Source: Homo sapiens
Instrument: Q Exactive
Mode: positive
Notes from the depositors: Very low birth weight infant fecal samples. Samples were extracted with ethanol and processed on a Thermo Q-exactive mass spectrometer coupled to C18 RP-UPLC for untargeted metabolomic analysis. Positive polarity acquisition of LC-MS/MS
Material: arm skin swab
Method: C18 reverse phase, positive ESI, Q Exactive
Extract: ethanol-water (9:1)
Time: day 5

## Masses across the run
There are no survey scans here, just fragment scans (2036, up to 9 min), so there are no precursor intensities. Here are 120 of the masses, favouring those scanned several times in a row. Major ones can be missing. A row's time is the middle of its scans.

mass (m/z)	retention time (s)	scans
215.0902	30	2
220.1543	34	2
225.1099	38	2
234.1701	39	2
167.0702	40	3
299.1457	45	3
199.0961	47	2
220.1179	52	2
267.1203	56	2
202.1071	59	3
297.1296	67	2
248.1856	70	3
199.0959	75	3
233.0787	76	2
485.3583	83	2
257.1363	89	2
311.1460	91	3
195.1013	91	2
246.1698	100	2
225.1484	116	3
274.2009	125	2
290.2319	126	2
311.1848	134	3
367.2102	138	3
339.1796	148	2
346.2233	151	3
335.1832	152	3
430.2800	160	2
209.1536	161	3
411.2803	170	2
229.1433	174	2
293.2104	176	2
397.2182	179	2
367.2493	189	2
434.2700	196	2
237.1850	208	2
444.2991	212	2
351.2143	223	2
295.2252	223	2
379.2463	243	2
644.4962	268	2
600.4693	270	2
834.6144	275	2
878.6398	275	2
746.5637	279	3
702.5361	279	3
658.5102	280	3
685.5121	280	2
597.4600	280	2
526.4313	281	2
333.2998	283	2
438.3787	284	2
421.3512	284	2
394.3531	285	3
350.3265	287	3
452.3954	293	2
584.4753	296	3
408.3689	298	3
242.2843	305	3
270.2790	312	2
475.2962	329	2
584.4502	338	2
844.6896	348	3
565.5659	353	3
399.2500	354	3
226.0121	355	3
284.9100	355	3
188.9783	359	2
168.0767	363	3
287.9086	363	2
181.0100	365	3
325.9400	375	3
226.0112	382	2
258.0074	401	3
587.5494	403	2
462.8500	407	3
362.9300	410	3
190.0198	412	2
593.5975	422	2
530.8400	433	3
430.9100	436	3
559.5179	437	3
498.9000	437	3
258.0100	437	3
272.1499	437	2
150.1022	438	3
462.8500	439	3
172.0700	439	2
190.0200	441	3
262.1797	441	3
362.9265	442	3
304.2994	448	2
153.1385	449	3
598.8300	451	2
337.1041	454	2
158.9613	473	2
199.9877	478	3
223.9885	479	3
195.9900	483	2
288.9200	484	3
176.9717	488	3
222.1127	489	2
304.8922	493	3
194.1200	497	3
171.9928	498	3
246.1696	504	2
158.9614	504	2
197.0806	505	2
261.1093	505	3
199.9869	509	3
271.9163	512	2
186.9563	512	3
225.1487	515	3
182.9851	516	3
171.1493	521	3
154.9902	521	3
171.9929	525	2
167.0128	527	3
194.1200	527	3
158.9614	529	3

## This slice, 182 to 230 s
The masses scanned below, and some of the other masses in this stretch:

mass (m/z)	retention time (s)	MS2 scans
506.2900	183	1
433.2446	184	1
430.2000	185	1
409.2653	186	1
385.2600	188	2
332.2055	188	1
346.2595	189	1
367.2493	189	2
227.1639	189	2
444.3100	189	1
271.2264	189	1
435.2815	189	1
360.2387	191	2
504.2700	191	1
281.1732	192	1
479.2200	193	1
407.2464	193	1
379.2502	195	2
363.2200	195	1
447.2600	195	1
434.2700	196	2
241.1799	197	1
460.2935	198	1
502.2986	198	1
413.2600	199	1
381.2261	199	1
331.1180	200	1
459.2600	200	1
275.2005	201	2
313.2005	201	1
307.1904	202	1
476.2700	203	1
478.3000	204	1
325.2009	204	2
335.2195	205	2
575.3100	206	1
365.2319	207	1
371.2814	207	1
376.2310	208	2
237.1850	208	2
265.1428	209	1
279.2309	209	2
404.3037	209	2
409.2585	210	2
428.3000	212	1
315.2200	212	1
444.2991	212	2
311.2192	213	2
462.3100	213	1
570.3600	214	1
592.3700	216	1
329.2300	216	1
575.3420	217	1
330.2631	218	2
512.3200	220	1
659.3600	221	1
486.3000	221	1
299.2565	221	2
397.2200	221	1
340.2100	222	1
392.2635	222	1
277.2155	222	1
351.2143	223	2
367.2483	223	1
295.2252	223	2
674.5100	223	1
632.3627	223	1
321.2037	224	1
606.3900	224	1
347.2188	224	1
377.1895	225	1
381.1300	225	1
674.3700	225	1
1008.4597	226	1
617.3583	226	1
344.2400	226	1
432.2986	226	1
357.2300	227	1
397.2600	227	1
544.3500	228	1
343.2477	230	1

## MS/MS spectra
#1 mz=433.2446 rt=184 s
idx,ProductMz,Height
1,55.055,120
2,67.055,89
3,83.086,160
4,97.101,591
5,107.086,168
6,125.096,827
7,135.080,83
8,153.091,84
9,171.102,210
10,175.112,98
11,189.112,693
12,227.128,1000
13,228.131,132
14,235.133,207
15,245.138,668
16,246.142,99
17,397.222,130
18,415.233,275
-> Probably not a sample metabolite as such: magnesium adduct ion, MgC18H39N3O5S+. Estimated probability 0.54.

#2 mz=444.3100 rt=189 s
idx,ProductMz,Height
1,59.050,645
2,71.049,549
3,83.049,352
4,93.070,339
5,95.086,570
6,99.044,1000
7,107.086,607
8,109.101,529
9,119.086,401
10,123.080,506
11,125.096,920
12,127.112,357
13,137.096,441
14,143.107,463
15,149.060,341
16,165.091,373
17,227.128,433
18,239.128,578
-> Tentative formulas, best first: C27H42NO4+ 0.73. Low-mass fragments fit 109.101 C8H13+, 107.086 C8H11+, 95.086 C7H11+, 71.049 C4H7O+, 59.050 C3H7O+.

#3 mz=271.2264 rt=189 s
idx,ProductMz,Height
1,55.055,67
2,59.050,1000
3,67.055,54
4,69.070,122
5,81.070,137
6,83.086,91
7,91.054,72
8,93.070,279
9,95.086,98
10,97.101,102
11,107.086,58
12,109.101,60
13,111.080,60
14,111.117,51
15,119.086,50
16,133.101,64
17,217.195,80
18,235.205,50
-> Ion C16H31O3+, likely [M+H]+ of C16H30O3; structure open. Estimated probability 0.85.

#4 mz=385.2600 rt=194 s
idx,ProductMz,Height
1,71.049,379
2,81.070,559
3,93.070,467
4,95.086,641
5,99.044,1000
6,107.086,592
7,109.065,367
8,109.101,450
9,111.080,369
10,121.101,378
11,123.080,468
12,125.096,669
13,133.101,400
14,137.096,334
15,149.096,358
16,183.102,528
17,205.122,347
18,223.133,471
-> Tentative composition C21H37O6+. This ion alone may not settle the call. Estimated probability 0.81.

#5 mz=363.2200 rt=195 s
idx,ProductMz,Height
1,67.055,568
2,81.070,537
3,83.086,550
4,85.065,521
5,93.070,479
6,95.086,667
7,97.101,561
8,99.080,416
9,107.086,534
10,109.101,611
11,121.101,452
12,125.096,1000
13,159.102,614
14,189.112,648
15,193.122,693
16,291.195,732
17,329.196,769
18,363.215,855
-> Low-mass fragments fit 159.102 C8H15O3+, 109.101 C8H13+, 97.101 C7H13+, 95.086 C7H11+, 67.055 C5H7+.

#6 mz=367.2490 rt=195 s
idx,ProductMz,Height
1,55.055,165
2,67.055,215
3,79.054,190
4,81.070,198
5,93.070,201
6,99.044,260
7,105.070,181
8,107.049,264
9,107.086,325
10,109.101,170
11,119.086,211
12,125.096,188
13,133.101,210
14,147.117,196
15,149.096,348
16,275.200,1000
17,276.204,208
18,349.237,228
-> A weak lead: MG 18:4;O, C21H34O5, [M+H]+. Estimated probability 0.68.

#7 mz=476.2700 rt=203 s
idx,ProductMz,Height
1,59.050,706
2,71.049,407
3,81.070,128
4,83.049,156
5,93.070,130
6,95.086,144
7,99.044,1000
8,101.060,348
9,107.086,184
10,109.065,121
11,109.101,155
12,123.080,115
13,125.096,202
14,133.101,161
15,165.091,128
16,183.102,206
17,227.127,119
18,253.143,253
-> Tentative formulas, best first: C19H42NO12+ 0.13. Low-mass fragments fit 133.101 C10H13+, 107.086 C8H11+, 83.049 C5H7O+, 71.049 C4H7O+, 59.050 C3H7O+.

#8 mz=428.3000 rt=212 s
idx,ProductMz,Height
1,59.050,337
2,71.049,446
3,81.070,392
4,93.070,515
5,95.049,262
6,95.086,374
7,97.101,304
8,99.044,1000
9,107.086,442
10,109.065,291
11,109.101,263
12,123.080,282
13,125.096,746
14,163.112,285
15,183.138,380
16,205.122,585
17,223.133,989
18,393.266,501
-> Ion C23H42NO6+, likely [M+NH4]+ of C23H38O6; structure open. Estimated probability 0.85.

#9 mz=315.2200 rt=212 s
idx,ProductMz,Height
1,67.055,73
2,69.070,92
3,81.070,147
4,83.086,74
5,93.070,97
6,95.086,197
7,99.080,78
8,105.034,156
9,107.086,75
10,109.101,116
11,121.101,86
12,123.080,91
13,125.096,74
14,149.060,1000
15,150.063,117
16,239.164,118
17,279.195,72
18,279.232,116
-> Low-mass fragments fit 109.101 C8H13+, 95.086 C7H11+, 93.070 C7H9+, 81.070 C6H9+, 69.070 C5H9+.

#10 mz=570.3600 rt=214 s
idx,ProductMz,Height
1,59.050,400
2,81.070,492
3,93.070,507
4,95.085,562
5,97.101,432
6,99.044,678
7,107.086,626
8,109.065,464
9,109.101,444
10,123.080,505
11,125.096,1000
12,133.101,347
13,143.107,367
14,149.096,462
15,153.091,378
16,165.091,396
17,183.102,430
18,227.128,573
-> Tentative formulas, best first: C37H48NO4+ 0.11. Low-mass fragments fit 109.101 C8H13+, 107.086 C8H11+, 95.085 C7H11+, 93.070 C7H9+, 81.070 C6H9+.

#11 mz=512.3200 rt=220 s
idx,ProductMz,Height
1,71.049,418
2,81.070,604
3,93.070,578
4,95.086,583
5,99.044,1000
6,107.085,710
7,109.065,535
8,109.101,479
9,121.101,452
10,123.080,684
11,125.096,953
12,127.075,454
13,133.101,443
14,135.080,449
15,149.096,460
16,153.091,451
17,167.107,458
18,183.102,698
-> Tentative formulas, best first: C27H46NO8+ 0.29. Low-mass fragments fit 109.101 C8H13+, 107.085 C8H11+, 95.086 C7H11+, 93.070 C7H9+, 81.070 C6H9+.

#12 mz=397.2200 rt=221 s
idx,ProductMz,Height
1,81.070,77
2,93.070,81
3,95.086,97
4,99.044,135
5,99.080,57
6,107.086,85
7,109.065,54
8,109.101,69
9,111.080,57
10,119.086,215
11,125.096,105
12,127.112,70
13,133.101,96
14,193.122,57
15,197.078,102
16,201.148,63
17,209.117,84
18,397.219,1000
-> Tentative composition C19H34NaO7+.

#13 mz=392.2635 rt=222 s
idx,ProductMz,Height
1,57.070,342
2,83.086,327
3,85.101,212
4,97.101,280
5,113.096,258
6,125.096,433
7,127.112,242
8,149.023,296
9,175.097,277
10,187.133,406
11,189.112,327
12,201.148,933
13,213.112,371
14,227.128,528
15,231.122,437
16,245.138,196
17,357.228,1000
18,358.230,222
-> Tentative composition C19H38NO7+.

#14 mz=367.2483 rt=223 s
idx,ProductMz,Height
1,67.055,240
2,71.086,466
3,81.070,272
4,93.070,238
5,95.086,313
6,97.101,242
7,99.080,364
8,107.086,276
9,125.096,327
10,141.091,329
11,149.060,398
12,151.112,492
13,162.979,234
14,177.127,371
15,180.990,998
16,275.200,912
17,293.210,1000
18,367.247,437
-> Ion C21H35O5+, likely [M+H]+ of C21H34O5; structure open. Estimated probability 0.75.

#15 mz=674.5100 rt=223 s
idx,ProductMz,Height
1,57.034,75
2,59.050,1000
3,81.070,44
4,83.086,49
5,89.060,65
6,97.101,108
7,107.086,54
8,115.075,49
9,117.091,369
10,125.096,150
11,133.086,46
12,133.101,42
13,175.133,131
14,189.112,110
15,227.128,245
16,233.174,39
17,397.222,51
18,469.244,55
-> Likely PPG (11), CC(O)COC(C)COC(C)COC(C)COC(C)COC(C)COC(C)COC(C)COC(C)COC(C)COC(C)CO (C33H68O12, [M+NH4]+). Estimated probability 0.88. Class: Organooxygen compounds.
Possible structures for C33H68O12 [M+NH4]+ (probability):
  0.88 PPG (11), CC(O)COC(C)COC(C)COC(C)COC(C)COC(C)COC(C)COC(C)COC(C)COC(C)COC(C)CO
  0.12 none of these

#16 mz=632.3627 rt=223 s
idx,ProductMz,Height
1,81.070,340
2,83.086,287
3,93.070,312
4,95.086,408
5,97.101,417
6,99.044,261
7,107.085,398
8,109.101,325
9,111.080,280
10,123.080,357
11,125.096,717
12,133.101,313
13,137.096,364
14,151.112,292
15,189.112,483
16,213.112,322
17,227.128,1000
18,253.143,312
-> Tentative composition C29H55NNaO12+. This ion alone may not settle the call. Estimated probability 0.53.

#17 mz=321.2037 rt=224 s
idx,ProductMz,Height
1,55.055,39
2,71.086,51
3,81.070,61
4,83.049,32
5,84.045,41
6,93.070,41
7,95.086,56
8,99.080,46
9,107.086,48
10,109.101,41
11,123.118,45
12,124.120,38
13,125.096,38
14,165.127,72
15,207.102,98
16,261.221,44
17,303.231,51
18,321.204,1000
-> Ion C17H30NaO4+, likely [M+Na]+ of C17H30O4; structure open. This ion alone may not settle the call. Estimated probability 0.90.

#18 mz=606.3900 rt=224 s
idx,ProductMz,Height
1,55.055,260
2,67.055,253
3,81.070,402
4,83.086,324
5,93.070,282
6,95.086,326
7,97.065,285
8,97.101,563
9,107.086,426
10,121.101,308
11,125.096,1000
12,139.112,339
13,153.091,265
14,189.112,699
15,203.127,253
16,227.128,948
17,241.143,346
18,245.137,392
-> Tentative formulas, best first: C34H57NO6P+ 0.20. Low-mass fragments fit 107.086 C8H11+, 97.101 C7H13+, 95.086 C7H11+, 83.086 C6H11+, 81.070 C6H9+.

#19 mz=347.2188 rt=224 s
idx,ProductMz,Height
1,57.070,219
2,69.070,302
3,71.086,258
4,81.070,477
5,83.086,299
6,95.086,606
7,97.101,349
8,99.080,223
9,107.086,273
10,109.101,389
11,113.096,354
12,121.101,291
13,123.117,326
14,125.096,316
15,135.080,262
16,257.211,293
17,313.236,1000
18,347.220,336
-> Ion C19H32NaO4+, likely [M+Na]+ of C19H32O4; structure open. A better scan would help confirm this. Estimated probability 0.74.

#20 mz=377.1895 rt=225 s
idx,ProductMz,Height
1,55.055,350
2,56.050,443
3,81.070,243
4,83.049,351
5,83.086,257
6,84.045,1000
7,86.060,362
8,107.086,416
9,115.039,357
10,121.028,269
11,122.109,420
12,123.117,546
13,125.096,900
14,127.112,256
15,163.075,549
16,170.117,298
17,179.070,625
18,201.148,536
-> Tentative formulas, best first: C20H29N2O3S+ 0.23. Low-mass fragments fit 123.117 C9H15+, 107.086 C8H11+, 86.060 C4H8NO+, 84.045 C4H6NO+, 56.050 C3H6N+.

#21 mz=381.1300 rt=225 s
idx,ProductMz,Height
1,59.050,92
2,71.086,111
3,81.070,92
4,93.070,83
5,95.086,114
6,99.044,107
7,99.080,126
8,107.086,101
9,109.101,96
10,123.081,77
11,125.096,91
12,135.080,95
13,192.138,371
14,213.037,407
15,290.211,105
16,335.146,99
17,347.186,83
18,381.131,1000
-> Tentative composition C20H22NaO6+. A better scan would help confirm this. Estimated probability 0.82.

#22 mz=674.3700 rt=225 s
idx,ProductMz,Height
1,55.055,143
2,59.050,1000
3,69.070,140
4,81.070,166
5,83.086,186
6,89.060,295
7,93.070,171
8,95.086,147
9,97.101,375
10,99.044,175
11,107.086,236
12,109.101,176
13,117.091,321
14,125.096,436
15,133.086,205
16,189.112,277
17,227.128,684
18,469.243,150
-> Tentative formulas, best first: C40H52NO8+ 0.11. Low-mass fragments fit 107.086 C8H11+, 97.101 C7H13+, 89.060 C4H9O2+, 83.086 C6H11+, 59.050 C3H7O+.

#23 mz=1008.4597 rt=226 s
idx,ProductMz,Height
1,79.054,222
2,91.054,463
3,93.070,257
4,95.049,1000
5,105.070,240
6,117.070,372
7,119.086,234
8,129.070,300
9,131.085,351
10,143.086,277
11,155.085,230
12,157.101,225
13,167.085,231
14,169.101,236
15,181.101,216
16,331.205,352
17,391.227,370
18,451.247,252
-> Low-mass fragments fit 143.086 C11H11+, 131.085 C10H11+, 129.070 C10H9+, 117.070 C9H9+, 91.054 C7H7+.

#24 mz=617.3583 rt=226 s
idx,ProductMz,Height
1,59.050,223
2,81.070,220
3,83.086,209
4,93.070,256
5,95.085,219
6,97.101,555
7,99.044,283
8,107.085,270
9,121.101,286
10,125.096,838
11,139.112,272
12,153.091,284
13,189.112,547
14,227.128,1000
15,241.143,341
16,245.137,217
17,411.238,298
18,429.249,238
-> Low-mass fragments fit 107.085 C8H11+, 97.101 C7H13+, 93.070 C7H9+, 81.070 C6H9+, 59.050 C3H7O+.

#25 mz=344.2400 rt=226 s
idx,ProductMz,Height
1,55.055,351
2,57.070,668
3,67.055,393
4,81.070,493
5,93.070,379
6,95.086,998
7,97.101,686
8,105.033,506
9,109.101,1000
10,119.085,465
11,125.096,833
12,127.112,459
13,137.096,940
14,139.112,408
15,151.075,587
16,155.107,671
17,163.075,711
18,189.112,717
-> Low-mass fragments fit 109.101 C8H13+, 97.101 C7H13+, 95.086 C7H11+, 81.070 C6H9+, 57.070 C4H9+.

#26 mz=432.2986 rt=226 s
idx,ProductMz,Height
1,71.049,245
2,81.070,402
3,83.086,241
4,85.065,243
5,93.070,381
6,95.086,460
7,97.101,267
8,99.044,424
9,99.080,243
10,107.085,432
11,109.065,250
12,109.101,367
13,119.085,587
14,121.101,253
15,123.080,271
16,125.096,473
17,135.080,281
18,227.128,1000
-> Tentative composition C22H42NO7+. A better scan would help confirm this. Estimated probability 0.81.

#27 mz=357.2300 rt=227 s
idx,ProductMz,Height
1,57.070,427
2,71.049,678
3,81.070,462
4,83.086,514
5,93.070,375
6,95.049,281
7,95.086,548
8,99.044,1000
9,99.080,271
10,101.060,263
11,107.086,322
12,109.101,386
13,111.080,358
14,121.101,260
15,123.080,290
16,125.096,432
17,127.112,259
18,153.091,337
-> Low-mass fragments fit 95.086 C7H11+, 83.086 C6H11+, 81.070 C6H9+, 71.049 C4H7O+, 57.070 C4H9+.

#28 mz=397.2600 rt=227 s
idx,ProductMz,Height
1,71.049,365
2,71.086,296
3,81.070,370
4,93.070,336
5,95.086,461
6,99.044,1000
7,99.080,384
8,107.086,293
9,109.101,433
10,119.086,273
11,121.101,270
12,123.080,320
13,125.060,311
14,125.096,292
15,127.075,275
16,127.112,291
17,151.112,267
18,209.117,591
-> Tentative composition C22H37O6+. This ion alone may not settle the call. Estimated probability 0.78.

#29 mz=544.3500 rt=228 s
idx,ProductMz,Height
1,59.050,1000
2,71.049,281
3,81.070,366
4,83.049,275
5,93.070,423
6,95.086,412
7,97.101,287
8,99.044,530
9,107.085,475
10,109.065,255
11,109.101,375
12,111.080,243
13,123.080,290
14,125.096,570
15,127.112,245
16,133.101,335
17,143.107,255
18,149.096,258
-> Ion C28H50NO9+, likely [M+NH4]+ of C28H46O9; structure open. Estimated probability 0.81.

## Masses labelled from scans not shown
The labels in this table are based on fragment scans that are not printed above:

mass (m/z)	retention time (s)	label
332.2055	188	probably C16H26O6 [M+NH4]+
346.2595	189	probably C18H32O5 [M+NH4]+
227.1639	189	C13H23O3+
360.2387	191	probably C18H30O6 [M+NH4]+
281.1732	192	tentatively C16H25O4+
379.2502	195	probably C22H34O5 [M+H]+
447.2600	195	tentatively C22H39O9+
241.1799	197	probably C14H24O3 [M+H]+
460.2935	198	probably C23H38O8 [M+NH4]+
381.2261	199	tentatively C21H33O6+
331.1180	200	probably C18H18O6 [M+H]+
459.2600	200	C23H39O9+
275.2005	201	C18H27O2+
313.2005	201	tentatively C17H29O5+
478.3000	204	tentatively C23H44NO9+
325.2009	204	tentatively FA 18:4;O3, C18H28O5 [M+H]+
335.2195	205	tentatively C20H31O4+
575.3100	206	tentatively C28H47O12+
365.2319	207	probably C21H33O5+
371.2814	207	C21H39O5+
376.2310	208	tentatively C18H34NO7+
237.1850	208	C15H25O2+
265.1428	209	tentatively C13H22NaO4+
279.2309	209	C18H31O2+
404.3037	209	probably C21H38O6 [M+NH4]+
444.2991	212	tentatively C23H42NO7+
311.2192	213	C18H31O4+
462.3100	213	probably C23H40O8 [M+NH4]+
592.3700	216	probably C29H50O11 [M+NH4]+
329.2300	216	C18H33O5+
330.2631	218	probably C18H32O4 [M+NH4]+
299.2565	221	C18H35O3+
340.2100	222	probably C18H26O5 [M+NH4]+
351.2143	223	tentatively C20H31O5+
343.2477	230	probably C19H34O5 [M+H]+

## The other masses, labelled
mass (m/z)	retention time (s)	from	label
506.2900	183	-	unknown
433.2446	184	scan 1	probably a magnesium adduct ion
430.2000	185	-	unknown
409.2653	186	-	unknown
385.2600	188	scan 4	tentatively C21H37O6+
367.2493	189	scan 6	tentatively MG 18:4;O, C21H34O5 [M+H]+
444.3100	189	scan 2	unknown
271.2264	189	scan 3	probably C16H30O3 [M+H]+
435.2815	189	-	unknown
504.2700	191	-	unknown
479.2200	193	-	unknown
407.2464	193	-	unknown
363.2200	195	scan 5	unknown
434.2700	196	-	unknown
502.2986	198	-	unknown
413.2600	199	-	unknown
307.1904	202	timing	probably [M+H-H2O]+ of the molecule that gives 325.2009 (tentatively FA 18:4;O3)
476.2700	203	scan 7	unknown
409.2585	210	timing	probably [M+Na]+ of the molecule that gives 404.3037 (C21H38O6)
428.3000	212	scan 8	probably C23H38O6 [M+NH4]+
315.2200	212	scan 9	unknown
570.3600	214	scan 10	unknown
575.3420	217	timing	probably [M+H]+ of the molecule that gives 592.3700 (C29H50O11)
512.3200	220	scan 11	unknown
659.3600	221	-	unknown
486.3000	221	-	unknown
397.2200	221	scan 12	tentatively C19H34NaO7+
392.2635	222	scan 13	tentatively C19H38NO7+
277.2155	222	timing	probably [M+H-2H2O]+ of the molecule that gives 330.2631 (C18H32O4)
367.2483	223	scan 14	probably C21H34O5 [M+H]+
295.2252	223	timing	probably [M+H-H2O]+ of the molecule that gives 330.2631 (C18H32O4)
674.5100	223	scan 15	likely PPG (11), C33H68O12 [M+NH4]+, usually a lab contaminant
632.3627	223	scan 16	tentatively C29H55NNaO12+
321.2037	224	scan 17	probably C17H30O4 [M+Na]+
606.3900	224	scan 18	unknown
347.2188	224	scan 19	probably C19H32O4 [M+Na]+
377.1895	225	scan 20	unknown
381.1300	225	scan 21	tentatively C20H22NaO6+
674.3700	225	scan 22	unknown
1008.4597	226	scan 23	unknown
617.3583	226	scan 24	unknown
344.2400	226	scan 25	unknown
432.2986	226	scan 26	tentatively C22H42NO7+
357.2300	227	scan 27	unknown
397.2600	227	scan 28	tentatively C22H37O6+
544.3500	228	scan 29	probably C28H46O9 [M+NH4]+

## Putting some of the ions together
- At 204 s, 2 masses probably come from one molecule, tentatively FA 18:4;O3 (C18H28O5): 325.2009 [M+H]+ and 307.1904 [M+H-H2O]+.
- At 209 s, 2 masses probably come from one molecule, C21H38O6: 404.3037 [M+NH4]+ and 409.2585 [M+Na]+.
- At 216 s, 2 masses probably come from one molecule, C29H50O11: 592.3700 [M+NH4]+ and 575.3420 [M+H]+.
- At 218 s, 3 masses probably come from one molecule, C18H32O4: 330.2631 [M+NH4]+, 295.2252 [M+H-H2O]+ and 277.2155 [M+H-2H2O]+.